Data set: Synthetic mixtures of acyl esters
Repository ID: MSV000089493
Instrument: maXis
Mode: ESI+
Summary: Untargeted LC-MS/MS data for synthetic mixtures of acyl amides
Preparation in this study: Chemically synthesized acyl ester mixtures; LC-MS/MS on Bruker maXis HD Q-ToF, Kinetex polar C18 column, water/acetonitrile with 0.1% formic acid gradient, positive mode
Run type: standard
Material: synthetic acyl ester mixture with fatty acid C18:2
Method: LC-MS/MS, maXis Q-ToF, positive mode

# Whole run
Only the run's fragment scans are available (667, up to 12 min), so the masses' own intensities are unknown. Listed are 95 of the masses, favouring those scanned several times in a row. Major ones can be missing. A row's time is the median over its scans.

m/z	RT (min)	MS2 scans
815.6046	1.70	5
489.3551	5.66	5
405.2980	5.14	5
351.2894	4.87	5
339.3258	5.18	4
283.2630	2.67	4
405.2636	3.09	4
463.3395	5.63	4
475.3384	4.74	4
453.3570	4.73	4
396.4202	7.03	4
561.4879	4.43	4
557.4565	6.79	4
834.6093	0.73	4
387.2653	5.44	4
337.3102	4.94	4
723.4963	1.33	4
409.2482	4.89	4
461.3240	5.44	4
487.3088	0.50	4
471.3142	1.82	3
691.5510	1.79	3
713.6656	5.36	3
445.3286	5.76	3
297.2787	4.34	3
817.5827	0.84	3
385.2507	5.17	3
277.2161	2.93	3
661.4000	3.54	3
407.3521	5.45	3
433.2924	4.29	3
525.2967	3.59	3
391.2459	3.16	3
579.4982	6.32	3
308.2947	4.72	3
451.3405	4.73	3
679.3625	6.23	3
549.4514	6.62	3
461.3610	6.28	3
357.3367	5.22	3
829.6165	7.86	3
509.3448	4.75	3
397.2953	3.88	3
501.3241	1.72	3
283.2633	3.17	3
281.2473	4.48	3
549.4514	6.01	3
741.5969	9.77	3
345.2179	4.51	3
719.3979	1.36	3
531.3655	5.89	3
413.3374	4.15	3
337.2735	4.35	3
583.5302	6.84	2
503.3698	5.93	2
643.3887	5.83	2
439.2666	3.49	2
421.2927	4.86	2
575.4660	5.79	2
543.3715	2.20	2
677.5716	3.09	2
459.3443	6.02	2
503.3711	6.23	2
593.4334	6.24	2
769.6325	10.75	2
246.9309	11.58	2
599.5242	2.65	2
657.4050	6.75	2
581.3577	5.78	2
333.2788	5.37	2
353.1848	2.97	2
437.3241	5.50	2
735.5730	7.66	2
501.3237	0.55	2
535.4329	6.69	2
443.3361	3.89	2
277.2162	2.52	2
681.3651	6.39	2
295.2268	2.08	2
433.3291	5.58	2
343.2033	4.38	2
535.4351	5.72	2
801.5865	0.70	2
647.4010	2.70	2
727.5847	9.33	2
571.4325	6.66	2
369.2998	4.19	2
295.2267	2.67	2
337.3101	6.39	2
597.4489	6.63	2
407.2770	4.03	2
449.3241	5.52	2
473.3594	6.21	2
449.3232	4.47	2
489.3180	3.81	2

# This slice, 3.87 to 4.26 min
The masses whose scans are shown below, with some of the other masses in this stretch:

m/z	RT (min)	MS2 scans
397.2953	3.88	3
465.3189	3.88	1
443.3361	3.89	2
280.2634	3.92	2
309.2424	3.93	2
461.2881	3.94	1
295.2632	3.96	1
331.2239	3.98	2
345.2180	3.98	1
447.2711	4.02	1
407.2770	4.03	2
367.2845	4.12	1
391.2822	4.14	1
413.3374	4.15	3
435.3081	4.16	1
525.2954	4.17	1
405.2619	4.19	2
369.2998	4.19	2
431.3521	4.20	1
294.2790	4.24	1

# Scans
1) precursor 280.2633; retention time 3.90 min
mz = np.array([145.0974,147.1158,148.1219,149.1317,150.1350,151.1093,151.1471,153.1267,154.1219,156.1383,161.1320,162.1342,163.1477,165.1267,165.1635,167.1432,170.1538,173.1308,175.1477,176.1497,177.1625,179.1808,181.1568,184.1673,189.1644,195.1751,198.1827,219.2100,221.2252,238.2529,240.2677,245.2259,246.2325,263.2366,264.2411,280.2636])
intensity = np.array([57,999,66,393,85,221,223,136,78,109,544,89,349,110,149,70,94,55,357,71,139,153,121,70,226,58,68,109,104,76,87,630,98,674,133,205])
Tentatively the lipid FA 18:2 amide (C18H33NO, [M+H]+). Estimated probability 0.58.
Peaks: 151.1471 C11H19+; 154.1219 C9H16NO+; 156.1383 C9H18NO+; 165.1635 C12H21+; 167.1432 C11H19O+; 170.1538 C10H20NO+; 177.1625 C13H21+; 219.2100 C16H27+ (C2H7NO lost); 221.2252 C16H29+ (C2H5NO lost); 238.2529 C16H32N+ (C2H2O lost); 245.2259 C18H29+ (H2O + NH3 lost); 263.2366 C18H31O+ (NH3 lost); 280.2636 precursor

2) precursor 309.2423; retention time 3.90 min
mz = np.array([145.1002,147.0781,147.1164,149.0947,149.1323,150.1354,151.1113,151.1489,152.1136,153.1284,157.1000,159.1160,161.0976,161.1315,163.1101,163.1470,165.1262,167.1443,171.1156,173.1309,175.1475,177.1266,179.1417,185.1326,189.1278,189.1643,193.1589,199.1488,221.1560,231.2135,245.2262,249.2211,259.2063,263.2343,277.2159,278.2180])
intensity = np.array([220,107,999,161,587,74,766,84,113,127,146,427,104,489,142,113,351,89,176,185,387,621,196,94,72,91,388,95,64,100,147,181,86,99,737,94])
Composition C19H33O3+; not identified further. Estimated probability 1.00.
Peaks: 157.1000 C12H13+; 177.1266 C12H17O+; 189.1643 C14H21+; 193.1589 C13H21O+; 245.2262 C18H29+ (CH2O2 + H2O lost); 249.2211 C17H29O+ (C2H4O2 lost); 259.2063 C18H27O+

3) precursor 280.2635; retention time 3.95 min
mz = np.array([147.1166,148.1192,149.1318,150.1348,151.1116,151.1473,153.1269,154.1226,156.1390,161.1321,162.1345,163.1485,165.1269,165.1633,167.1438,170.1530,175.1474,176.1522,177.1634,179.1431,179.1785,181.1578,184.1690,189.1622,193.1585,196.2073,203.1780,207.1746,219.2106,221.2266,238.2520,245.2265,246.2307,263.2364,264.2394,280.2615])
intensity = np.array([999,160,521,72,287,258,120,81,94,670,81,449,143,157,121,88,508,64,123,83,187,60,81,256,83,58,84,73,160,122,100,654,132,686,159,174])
Tentatively the lipid FA 18:2 amide (C18H33NO, [M+H]+). Estimated probability 0.58.
Peaks: 151.1473 C11H19+; 154.1226 C9H16NO+; 156.1390 C9H18NO+; 165.1633 C12H21+; 170.1530 C10H20NO+; 177.1634 C13H21+; 179.1431 C12H19O+; 179.1785 C13H23+; 181.1578 C12H21O+ (C6H13N lost); 184.1690 C11H22NO+ (C7H12 lost); 193.1585 C13H21O+ (C5H13N lost); 207.1746 C14H23O+ (C4H11N lost); 219.2106 C16H27+ (C2H7NO lost); 221.2266 C16H29+ (C2H5NO lost); 238.2520 C16H32N+ (C2H2O lost); 245.2265 C18H29+ (H2O + NH3 lost); 263.2364 C18H31O+ (NH3 lost); 280.2615 precursor

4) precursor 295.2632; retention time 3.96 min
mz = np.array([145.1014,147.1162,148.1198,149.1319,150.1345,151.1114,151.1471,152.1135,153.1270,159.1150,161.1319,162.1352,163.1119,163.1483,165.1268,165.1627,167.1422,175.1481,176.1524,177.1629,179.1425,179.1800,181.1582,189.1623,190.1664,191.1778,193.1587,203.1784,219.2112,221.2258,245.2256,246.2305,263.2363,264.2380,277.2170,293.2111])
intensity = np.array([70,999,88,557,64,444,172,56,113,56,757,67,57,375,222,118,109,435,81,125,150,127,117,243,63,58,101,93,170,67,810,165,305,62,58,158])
Ion C19H35O2+, likely [M+H]+ of C19H34O2; structure open. Estimated probability 0.93.
Peaks: 151.1471 C11H19+; 165.1627 C12H21+; 167.1422 C11H19O+; 177.1629 C13H21+; 179.1425 C12H19O+; 179.1800 C13H23+; 181.1582 C12H21O+; 193.1587 C13H21O+; 219.2112 C16H27+ (C3H8O2 lost); 221.2258 C16H29+ (C3H6O2 lost); 245.2256 C18H29+; 263.2363 C18H31O+ (CH4O lost)

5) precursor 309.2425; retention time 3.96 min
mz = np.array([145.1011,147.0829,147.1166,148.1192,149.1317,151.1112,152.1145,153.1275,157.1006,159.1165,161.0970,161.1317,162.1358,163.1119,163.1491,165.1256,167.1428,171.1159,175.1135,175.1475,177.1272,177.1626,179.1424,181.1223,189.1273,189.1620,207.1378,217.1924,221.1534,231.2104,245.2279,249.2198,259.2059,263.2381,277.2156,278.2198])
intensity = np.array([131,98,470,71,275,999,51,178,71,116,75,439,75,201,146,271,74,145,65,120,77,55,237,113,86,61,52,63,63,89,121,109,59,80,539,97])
Tentatively the lipid FA 18:3;O methyl ester (C19H32O3, [M+H]+). Estimated probability 0.50.
Peaks: 157.1006 C12H13+; 167.1428 C11H19O+; 177.1272 C12H17O+; 177.1626 C13H21+; 179.1424 C12H19O+; 181.1223 C11H17O2+; 207.1378 C13H19O2+; 221.1534 C14H21O2+ (C5H12O lost); 231.2104 C17H27+ (C2H6O3 lost); 249.2198 C17H29O+ (C2H4O2 lost); 259.2059 C18H27O+

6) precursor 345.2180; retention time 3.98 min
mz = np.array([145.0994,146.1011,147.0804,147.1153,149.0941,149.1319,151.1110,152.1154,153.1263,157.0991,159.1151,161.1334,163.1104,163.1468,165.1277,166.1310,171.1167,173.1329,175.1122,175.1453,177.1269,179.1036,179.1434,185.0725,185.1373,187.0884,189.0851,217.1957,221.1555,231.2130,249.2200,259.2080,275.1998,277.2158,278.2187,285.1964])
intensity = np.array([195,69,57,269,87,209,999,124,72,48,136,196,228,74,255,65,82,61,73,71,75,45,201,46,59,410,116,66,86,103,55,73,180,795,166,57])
By mass alone: 173.1329 C13H17+, 171.1167 C13H15+. No confident formula. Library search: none.

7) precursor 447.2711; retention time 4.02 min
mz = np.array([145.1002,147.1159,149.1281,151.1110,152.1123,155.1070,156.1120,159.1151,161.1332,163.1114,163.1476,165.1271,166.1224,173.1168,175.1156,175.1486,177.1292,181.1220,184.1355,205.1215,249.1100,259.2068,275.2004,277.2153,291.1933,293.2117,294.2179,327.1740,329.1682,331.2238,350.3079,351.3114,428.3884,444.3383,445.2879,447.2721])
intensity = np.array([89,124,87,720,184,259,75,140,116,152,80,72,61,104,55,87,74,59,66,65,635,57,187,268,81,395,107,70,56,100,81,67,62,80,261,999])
By mass alone: 166.1224 C10H16NO+, 155.1070 C9H15O2+. No confident formula. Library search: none.

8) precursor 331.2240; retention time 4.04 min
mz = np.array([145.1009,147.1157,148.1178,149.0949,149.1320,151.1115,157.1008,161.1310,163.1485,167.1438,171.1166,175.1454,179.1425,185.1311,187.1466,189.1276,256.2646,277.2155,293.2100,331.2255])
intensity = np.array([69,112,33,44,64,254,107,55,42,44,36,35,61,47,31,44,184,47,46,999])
Elutes with scan 5, and together they fit one molecule, C19H32O3, as [M+H]+ there and [M+Na]+ here. Going by this scan only: No confident formula. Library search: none.

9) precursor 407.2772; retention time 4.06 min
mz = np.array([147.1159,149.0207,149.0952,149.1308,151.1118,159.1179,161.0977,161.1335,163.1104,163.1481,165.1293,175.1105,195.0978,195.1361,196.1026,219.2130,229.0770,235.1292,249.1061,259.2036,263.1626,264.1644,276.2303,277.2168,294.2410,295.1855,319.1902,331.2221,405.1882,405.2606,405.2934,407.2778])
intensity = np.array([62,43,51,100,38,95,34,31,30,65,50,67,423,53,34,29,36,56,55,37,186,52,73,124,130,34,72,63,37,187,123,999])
No confident formula. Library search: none.

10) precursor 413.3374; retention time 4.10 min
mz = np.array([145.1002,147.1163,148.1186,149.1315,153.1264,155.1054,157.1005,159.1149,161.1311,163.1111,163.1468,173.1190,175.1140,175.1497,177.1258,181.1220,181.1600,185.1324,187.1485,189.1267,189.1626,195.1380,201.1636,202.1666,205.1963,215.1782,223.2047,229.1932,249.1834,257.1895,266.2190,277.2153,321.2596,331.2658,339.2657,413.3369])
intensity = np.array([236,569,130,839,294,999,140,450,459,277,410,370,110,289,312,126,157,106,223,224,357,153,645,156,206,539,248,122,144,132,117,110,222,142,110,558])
By mass alone: 157.1005 C12H13+. No confident formula. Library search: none.

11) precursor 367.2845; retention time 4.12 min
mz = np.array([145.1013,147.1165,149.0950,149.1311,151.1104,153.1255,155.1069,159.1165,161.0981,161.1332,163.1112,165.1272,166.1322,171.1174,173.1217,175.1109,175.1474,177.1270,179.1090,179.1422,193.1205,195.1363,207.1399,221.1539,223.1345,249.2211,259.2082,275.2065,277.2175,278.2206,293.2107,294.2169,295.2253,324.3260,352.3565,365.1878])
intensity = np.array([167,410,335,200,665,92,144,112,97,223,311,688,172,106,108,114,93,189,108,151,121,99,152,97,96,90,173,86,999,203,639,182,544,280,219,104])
Composition C22H39O4+; not identified further. Estimated probability 0.94.
Peaks: 149.0950 C10H13O+; 155.1069 C9H15O2+; 171.1174 C13H15+; 175.1109 C12H15O+; 177.1270 C12H17O+; 179.1422 C12H19O+; 221.1539 C14H21O2+; 249.2211 C17H29O+; 293.2107 C18H29O3+ (C4H10O lost); 295.2253 C18H31O3+ (C4H8O lost)

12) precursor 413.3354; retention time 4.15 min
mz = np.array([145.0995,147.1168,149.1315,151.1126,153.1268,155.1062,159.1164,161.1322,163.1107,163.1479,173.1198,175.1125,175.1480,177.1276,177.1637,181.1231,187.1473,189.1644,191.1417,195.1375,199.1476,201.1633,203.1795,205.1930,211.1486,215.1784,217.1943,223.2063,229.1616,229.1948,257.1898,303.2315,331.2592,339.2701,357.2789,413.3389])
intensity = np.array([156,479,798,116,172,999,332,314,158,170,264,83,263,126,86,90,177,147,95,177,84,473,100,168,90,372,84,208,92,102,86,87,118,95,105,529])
By mass alone: 155.1062 C9H15O2+. No confident formula. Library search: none.

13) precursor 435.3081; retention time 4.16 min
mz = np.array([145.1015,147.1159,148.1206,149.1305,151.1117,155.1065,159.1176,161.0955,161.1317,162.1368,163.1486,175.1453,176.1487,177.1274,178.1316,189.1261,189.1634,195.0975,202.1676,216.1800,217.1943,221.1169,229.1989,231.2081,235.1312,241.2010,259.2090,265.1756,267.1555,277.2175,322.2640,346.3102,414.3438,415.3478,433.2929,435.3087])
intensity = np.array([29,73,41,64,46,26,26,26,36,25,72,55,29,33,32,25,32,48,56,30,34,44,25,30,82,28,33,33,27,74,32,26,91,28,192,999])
By mass alone: 155.1065 C9H15O2+. No confident formula. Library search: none.

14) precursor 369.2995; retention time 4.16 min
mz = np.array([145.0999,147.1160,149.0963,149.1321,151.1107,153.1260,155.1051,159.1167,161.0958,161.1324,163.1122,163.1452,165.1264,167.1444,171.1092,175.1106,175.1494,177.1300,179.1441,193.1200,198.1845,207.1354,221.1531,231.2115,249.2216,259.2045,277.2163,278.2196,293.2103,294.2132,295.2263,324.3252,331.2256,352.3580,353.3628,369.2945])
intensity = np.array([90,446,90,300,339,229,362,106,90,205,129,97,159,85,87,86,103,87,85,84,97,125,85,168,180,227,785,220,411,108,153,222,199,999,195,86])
Best ion formula, uncertain: C22H41O4+. Much of the strong signal is not assigned to this ion.

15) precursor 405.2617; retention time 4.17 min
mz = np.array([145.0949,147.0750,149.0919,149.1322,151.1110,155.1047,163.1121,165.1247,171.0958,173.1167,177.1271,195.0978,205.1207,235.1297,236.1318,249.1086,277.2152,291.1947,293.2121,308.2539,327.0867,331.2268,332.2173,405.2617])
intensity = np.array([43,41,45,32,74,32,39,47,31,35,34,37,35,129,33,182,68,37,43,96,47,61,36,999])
Best ion formula, uncertain: C22H38NaO5+. This ion alone may not settle the call. Estimated probability 0.85.
Peaks: 155.1047 C7H16NaO2+; 173.1167 C9H17O3+; 177.1271 C12H17O+; 195.0978 C9H16NaO3+; 235.1297 C12H20NaO3+; 249.1086 C12H18NaO4+; 291.1947 C18H27O3+; 331.2268 C21H31O3+; 405.2617 precursor

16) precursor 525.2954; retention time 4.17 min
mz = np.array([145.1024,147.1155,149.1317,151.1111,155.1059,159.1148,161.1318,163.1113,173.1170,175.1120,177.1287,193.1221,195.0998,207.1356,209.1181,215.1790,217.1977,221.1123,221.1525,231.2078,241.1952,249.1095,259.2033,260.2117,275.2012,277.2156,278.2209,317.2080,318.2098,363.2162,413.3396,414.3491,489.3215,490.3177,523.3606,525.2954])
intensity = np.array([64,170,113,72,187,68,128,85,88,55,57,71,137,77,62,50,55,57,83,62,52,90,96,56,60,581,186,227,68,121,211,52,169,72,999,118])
By mass alone: 173.1170 C9H17O3+. No confident formula. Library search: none.

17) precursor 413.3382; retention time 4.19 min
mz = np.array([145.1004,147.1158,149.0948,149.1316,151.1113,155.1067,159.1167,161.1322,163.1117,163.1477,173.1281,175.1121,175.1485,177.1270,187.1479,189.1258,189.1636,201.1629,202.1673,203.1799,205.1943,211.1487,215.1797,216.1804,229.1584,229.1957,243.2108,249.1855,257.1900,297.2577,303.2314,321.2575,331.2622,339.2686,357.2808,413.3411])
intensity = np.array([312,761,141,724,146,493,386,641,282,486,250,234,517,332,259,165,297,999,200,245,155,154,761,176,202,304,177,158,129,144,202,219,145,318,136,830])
Candidate ion formulas, none certain: C23H45N2O4+, score 0.68. If right, neutral C23H44N2O4, [M+H]+. Under C23H45N2O4+: assigned product ions: 331.2622 C22H35O2+, 303.2314 C20H31O2+, 297.2577 C22H33+, 215.1797 C16H23+, 211.1487 C16H19+, 205.1943 C15H25+, 203.1799 C15H23+, 201.1629 C15H21+, 189.1636 C14H21+, 187.1479 C14H19+, 177.1270 C12H17O+, 175.1121 C12H15O+, 173.1281 C8H17N2O2+, 155.1067 C9H15O2+. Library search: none.

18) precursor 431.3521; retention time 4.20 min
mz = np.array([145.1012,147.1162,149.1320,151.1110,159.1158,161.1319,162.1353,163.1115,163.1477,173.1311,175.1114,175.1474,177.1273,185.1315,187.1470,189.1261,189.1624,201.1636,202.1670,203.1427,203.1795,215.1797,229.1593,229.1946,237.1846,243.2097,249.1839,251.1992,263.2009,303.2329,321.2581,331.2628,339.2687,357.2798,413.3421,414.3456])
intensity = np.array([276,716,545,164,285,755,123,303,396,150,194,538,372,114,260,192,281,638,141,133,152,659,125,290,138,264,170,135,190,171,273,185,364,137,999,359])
Level 3: related to the [M+H-H2O]+ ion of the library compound, COC(=O)CCC(C)C1CCC2C3C(O)CC4CC(O)CCC4(C)C3CCC12C, with +C3H6 (+42.0470 Da). Ion formula C28H47O3+. The formula is firmer than the structure.
Peaks: 175.1114 C12H15O+; 177.1273 C12H17O+; 185.1315 C14H17+; 187.1470 C14H19+; 189.1261 C13H17O+; 201.1636 C15H21+; 203.1427 C14H19O+; 203.1795 C15H23+; 215.1797 C16H23+; 229.1593 C16H21O+; 229.1946 C17H25+; 237.1846 C15H25O2+; 243.2097 C18H27+; 249.1839 C16H25O2+; 251.1992 C16H27O2+; 263.2009 C17H27O2+; 331.2628 C22H35O2+; 413.3421 C28H45O2+ (H2O lost)

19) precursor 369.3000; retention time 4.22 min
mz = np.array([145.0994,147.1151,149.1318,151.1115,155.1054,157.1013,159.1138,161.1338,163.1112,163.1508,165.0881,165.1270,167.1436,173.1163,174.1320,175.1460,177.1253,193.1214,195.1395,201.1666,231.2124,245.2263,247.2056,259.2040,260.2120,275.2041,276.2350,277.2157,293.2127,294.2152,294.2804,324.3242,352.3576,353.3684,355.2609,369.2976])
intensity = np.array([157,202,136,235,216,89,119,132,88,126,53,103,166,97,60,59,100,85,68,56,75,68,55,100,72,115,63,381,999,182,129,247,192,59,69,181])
Best ion formula, uncertain: C22H41O4+. Much of the strong signal is not assigned to this ion.

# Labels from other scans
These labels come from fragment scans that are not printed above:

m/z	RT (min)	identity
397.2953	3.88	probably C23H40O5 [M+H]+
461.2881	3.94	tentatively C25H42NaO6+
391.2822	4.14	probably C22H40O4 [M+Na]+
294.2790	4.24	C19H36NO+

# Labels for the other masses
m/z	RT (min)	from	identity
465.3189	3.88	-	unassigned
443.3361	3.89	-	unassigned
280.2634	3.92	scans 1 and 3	tentatively FA 18:2 amide, C18H33NO [M+H]+
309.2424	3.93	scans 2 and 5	tentatively FA 18:3;O methyl ester, C19H32O3 [M+H]+
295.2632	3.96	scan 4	probably C19H34O2 [M+H]+
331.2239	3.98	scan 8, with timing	probably [M+Na]+ of the molecule that gives 309.2424 (tentatively FA 18:3;O methyl ester)
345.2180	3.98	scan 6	unassigned
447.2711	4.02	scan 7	unassigned
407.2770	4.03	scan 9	unassigned
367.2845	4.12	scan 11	C22H39O4+
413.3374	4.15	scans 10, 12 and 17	unassigned
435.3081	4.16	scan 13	unassigned
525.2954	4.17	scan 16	unassigned
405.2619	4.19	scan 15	tentatively C22H38NaO5+
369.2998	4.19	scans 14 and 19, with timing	probably [M+H]+ of the molecule that gives 391.2822 (C22H40O4)
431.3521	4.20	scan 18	C28H47O3+

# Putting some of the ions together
- At 3.93 min, 2 masses probably come from one molecule, tentatively FA 18:3;O methyl ester (C19H32O3): 309.2424 [M+H]+ and 331.2239 [M+Na]+.
- At 4.14 min, 2 masses probably come from one molecule, C22H40O4: 391.2822 [M+Na]+ and 369.2998 [M+H]+.